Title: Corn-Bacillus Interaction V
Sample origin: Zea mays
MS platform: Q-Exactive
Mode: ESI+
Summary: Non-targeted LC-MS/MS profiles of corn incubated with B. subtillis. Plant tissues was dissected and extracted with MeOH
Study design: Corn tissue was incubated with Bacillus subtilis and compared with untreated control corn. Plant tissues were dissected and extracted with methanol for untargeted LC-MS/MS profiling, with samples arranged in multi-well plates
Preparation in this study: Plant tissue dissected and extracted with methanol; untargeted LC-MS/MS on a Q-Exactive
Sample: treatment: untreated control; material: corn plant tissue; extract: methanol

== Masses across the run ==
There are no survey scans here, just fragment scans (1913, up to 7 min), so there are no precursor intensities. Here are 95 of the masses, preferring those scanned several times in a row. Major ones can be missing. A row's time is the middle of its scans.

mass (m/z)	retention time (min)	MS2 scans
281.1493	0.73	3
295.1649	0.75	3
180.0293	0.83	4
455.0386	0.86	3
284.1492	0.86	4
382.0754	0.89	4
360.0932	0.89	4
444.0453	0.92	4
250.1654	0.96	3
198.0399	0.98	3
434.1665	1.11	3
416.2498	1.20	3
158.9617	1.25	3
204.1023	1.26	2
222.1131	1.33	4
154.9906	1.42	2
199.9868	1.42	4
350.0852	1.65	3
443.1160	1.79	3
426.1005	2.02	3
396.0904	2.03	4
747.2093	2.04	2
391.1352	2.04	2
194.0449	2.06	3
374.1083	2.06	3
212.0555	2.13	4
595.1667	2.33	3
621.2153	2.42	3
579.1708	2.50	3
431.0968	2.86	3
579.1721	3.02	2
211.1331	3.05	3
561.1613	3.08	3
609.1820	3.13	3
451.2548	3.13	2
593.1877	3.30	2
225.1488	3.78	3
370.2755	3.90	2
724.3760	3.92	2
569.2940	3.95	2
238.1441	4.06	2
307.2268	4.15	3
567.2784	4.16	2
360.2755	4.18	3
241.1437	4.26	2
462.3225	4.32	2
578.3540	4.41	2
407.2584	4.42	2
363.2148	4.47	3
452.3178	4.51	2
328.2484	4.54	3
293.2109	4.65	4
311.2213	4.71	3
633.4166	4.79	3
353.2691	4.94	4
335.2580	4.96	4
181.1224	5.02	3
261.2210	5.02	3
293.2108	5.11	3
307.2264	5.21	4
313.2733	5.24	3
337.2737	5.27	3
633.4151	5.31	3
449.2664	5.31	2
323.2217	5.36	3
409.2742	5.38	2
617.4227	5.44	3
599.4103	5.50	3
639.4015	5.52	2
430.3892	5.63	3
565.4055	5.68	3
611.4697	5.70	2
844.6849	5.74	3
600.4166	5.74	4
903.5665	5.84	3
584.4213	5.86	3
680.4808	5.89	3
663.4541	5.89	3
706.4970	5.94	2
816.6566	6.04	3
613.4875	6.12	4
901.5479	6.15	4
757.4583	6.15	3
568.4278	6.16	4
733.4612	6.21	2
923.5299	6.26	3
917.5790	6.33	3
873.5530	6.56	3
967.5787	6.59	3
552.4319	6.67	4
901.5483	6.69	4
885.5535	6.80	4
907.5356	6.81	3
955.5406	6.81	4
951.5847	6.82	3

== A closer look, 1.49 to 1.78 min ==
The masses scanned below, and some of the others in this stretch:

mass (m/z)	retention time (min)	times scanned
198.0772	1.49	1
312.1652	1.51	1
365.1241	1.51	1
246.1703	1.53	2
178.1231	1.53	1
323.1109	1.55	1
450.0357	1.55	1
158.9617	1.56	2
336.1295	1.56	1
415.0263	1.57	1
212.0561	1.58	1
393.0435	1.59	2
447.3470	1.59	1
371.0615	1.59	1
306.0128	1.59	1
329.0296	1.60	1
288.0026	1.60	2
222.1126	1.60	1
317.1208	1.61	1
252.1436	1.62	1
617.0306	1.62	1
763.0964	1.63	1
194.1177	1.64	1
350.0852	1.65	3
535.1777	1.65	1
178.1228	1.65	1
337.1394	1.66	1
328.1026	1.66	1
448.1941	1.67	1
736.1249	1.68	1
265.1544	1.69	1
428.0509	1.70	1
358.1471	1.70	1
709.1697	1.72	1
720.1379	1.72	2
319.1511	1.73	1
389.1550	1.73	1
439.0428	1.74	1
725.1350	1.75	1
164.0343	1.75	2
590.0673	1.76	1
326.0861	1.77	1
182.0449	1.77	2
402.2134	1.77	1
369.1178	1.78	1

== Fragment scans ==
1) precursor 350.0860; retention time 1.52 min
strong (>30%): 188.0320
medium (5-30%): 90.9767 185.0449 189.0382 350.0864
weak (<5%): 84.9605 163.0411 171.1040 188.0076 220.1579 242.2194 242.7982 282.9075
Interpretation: Fragment formulas: 188.0320 C8H7NNaO3+, 185.0449 C8H9O5+. C14H17NNaO8+; most likely C14H17NO8 as [M+Na]+. No structure assigned.
Possible structures for C14H17NO8 [M+Na]+ (probability): HBOA + O-Hex, O=C1Nc2ccccc2OC1OC1OC(CO)C(O)C(O)C1O (33%) | O=C1Oc2ccccc2NC1OC1OC(CO)C(O)C(O)C1O (5%) | none of these (62%)

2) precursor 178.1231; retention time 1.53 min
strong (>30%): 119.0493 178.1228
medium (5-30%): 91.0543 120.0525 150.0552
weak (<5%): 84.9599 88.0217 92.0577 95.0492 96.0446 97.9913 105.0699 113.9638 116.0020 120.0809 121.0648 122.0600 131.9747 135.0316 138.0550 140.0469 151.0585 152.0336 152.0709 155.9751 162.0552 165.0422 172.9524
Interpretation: Assigned ions: 120.0809 C8H10N+, 119.0493 C8H7O+, 91.0543 C7H7+. The ion is C11H16NO+.

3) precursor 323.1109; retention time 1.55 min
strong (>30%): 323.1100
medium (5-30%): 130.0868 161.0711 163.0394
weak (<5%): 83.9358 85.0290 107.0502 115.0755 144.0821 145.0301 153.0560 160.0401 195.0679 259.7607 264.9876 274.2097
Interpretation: Ion formula probably C14H20NaO7+. Another ion of the same compound would help confirm this.

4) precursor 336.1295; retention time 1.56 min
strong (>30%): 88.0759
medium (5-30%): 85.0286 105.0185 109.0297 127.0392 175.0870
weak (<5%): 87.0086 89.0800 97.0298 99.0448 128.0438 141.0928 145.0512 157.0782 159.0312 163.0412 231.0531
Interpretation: Assigned ions: 88.0759 C4H10NO+, 85.0286 C4H5O2+. Ion formula probably C13H22NO9+.

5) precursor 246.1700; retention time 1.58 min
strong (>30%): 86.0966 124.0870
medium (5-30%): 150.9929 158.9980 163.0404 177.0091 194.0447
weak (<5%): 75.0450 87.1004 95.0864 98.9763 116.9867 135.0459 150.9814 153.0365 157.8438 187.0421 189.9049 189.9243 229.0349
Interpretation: Ion formula probably C12H24NO4+. The call may need more than this one scan.

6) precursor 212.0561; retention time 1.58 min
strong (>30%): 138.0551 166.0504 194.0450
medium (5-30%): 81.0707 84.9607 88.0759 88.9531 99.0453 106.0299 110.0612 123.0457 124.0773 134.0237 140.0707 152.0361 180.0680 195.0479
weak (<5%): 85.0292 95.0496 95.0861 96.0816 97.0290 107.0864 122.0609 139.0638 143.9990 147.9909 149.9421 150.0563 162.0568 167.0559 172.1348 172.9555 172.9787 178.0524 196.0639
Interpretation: Fragments: 194.0450 C9H8NO4+, 166.0504 C8H8NO3+, 140.0707 C7H10NO2+, 138.0551 C7H8NO2+. C9H10NO5+; most likely C9H9NO5 as [M+H]+. No structure assigned.
Possible structures for C9H9NO5 [M+H]+ (probability): DIMBOA, COc1ccc2c(c1)OC(O)C(=O)N2O (42%) | COc1ccc(O)c(NC(=O)C(=O)O)c1 (in silico) (4%) | none of these (54%)

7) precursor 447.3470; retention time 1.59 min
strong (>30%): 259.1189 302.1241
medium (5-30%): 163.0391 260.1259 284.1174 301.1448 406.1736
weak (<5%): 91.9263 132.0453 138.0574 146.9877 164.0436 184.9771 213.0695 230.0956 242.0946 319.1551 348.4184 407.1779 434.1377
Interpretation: Ion formula probably C28H47O4+. Some main peaks are unassigned, so the spectrum may be mixed.

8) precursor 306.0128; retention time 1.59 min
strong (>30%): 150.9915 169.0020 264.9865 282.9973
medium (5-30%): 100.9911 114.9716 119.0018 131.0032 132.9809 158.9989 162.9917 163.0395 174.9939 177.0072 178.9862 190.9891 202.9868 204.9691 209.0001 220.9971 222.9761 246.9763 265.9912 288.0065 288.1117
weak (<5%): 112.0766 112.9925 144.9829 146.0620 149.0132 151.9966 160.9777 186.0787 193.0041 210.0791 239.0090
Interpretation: Likely iron adduct ion: FeC6H15N2O7Na+.

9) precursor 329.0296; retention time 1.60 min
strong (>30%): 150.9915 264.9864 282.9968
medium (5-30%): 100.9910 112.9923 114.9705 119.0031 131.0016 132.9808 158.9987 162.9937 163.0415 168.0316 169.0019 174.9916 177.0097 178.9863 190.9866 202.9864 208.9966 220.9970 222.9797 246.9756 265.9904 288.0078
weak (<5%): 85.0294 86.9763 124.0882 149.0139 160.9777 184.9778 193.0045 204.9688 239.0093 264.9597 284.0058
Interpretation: Likely calcium adduct ion: CaC10H13N2O8+.

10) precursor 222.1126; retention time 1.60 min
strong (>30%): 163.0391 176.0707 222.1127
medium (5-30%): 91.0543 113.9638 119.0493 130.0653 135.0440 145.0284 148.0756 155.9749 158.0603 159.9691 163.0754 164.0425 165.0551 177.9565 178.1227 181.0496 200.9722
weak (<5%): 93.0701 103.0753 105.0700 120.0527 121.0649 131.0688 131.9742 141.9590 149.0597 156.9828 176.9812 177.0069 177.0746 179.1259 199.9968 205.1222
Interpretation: Peaks explained: 178.1227 C11H16NO+, 176.0707 C10H10NO2+, 163.0391 C9H7O3+. C12H16NO3+; most likely C12H15NO3 as [M+H]+. No structure assigned.
Possible structures for C12H15NO3 [M+H]+ (probability): 3-(3,4-dihydroxyphenyl)-N-propylprop-2-enamide, CCCNC(=O)C=Cc1ccc(O)c(O)c1 (21%) | 3-(3,4-dihydroxyphenyl)-N-propan-2-ylprop-2-enamide, CC(C)NC(=O)C=Cc1ccc(O)c(O)c1 (8%) | none of these (71%)

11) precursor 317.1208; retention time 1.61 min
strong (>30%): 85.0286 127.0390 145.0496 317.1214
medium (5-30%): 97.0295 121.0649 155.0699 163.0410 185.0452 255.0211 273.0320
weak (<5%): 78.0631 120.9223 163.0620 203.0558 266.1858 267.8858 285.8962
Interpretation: Assigned ions: 203.0558 C8H11O6+, 155.0699 C8H11O3+, 145.0496 C6H9O4+, 127.0390 C6H7O3+, 121.0649 C8H9O+, 85.0286 C4H5O2+. C12H22NaO8+; most likely C12H22O8 as [M+Na]+. No structure assigned.

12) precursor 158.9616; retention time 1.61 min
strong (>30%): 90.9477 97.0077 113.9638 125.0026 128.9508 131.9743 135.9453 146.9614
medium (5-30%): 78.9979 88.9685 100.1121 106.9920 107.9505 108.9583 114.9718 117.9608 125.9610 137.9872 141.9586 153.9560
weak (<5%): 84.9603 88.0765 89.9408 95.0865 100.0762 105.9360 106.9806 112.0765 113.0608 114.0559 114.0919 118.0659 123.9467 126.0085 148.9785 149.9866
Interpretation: Reads as salt cluster ion.

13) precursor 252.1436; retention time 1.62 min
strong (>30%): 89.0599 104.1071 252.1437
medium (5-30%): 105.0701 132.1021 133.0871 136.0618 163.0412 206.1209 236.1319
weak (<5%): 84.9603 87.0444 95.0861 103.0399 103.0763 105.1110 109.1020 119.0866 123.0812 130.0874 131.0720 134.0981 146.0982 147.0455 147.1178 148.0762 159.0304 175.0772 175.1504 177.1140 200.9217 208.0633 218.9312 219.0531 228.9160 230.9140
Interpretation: C10H22NO6+; most likely C10H22NO6 as [M]+. No structure assigned. This scan alone may not settle the call.
Possible structures for C10H22NO6 [M]+ (probability): C[N+](C)(C)CCOC(=O)C(O)C(O)C(O)CO (in silico) (14%) | none of these (86%)

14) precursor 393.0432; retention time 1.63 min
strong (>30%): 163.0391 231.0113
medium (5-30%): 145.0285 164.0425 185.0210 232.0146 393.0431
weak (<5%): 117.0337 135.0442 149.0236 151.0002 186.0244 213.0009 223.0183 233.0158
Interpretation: Fragments: 231.0113 C6H8NaO8+, 185.0210 C9H6NaO3+, 163.0391 C9H7O3+. Tentatively 2-O-Caffeoylhydroxycitric acid, O=C(O)CC(O)(C(=O)O)C(OC(=O)C=Cc1ccc(O)c(O)c1)C(=O)O (C15H14O11, [M+Na]+).
Possible structures for C15H14O11 [M+Na]+ (probability): 2-O-Caffeoylhydroxycitric acid, O=C(O)CC(O)(C(=O)O)C(OC(=O)C=Cc1ccc(O)c(O)c1)C(=O)O (59%) | none of these (41%)

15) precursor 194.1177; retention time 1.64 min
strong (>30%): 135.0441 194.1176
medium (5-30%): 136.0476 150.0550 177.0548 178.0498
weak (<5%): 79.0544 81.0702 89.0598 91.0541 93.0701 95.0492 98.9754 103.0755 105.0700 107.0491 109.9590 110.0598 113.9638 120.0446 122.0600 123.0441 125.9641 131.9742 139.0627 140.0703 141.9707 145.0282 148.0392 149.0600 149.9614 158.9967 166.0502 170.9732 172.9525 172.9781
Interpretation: Peaks explained: 150.0550 C8H8NO2+, 135.0441 C8H7O2+, 107.0491 C7H7O+. Ion formula probably C11H16NO2+.

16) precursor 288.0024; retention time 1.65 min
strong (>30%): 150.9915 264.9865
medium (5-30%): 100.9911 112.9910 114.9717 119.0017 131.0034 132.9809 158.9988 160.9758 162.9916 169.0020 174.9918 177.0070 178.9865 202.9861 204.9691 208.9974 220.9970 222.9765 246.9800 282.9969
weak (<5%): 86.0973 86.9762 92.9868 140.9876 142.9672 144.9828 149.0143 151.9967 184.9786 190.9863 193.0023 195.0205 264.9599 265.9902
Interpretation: Likely calcium adduct ion: CaC9H9N2O5Na+.

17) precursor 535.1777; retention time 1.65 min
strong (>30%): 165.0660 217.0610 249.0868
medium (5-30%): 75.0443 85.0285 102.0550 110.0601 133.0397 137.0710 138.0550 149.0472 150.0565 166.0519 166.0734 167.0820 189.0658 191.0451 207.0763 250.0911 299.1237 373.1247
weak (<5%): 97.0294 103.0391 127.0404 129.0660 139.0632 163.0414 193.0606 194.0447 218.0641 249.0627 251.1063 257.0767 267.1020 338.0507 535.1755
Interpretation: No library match. Ranked ion formulas (unconfirmed): C21H31N2O14+ 0.37. Small ions: 102.0550 C4H8NO2+, 85.0285 C4H5O2+, 75.0443 C3H7O2+.

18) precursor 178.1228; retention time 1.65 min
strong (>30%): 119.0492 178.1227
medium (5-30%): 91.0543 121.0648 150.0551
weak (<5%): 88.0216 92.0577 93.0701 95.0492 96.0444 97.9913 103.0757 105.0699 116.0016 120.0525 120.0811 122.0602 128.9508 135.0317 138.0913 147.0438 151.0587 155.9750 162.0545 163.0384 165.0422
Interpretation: Peaks explained: 122.0602 C7H8NO+, 121.0648 C8H9O+, 119.0492 C8H7O+, 91.0543 C7H7+. The ion is C11H16NO+.

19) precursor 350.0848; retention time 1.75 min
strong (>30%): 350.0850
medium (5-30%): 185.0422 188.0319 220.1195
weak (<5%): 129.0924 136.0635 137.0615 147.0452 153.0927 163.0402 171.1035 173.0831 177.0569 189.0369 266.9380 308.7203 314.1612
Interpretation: Fragments: 188.0319 C8H7NNaO3+, 185.0422 C6H10NaO5+. C14H17NNaO8+; most likely C14H17NO8 as [M+Na]+. No structure assigned.

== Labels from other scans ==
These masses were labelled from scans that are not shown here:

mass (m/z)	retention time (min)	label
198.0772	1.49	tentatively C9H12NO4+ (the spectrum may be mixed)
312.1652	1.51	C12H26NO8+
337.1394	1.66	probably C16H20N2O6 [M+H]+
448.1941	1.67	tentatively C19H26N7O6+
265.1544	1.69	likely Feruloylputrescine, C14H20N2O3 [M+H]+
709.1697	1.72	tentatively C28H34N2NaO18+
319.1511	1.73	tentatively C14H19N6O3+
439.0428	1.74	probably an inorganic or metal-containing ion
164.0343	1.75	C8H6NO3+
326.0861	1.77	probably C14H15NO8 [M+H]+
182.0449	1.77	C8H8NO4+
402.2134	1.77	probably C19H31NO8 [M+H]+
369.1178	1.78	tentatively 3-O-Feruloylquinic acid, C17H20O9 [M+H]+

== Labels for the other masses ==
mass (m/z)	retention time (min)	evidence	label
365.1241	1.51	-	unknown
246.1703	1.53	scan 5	tentatively C12H24NO4+
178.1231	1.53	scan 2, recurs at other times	C11H16NO+ (perhaps background, or a peak's tail)
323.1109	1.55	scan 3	tentatively C14H20NaO7+
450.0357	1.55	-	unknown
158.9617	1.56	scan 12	probably a salt cluster ion
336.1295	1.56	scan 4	tentatively C13H22NO9+
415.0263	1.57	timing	probably [M+2Na-H]+ of the molecule that gives 393.0435 (tentatively 2-O-Caffeoylhydroxycitric acid)
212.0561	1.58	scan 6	probably C9H9NO5 [M+H]+
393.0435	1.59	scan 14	tentatively 2-O-Caffeoylhydroxycitric acid, C15H14O11 [M+Na]+
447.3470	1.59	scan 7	tentatively C28H47O4+ (the spectrum may be mixed)
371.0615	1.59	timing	probably [M+H]+ of the molecule that gives 393.0435 (tentatively 2-O-Caffeoylhydroxycitric acid)
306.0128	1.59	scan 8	probably an iron adduct ion
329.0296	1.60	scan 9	probably a calcium adduct ion
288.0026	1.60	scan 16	probably a calcium adduct ion
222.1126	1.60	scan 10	probably C12H15NO3 [M+H]+
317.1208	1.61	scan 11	probably C12H22O8 [M+Na]+
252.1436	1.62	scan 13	probably C10H22NO6 [M]+
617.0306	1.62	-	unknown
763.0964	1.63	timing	probably [2M+Na]+ of the molecule that gives 393.0435 (tentatively 2-O-Caffeoylhydroxycitric acid)
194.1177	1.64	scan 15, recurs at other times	tentatively C11H16NO2+ (perhaps background, or a peak's tail)
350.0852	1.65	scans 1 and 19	probably C14H17NO8 [M+Na]+
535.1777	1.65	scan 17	unknown
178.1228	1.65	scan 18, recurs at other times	C11H16NO+ (perhaps background, or a peak's tail)
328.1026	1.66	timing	probably [M+H]+ of the molecule that gives 350.0852 (C14H17NO8)
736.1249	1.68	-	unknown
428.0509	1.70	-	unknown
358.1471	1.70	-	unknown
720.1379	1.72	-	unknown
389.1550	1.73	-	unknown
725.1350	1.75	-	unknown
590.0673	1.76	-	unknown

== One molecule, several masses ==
- At 1.59 min, 4 masses probably come from one molecule, tentatively 2-O-Caffeoylhydroxycitric acid (C15H14O11): 393.0435 [M+Na]+, 371.0615 [M+H]+, 415.0263 [M+2Na-H]+ and 763.0964 [2M+Na]+.
- At 1.65 min, 2 masses probably come from one molecule, C14H17NO8: 350.0852 [M+Na]+ and 328.1026 [M+H]+.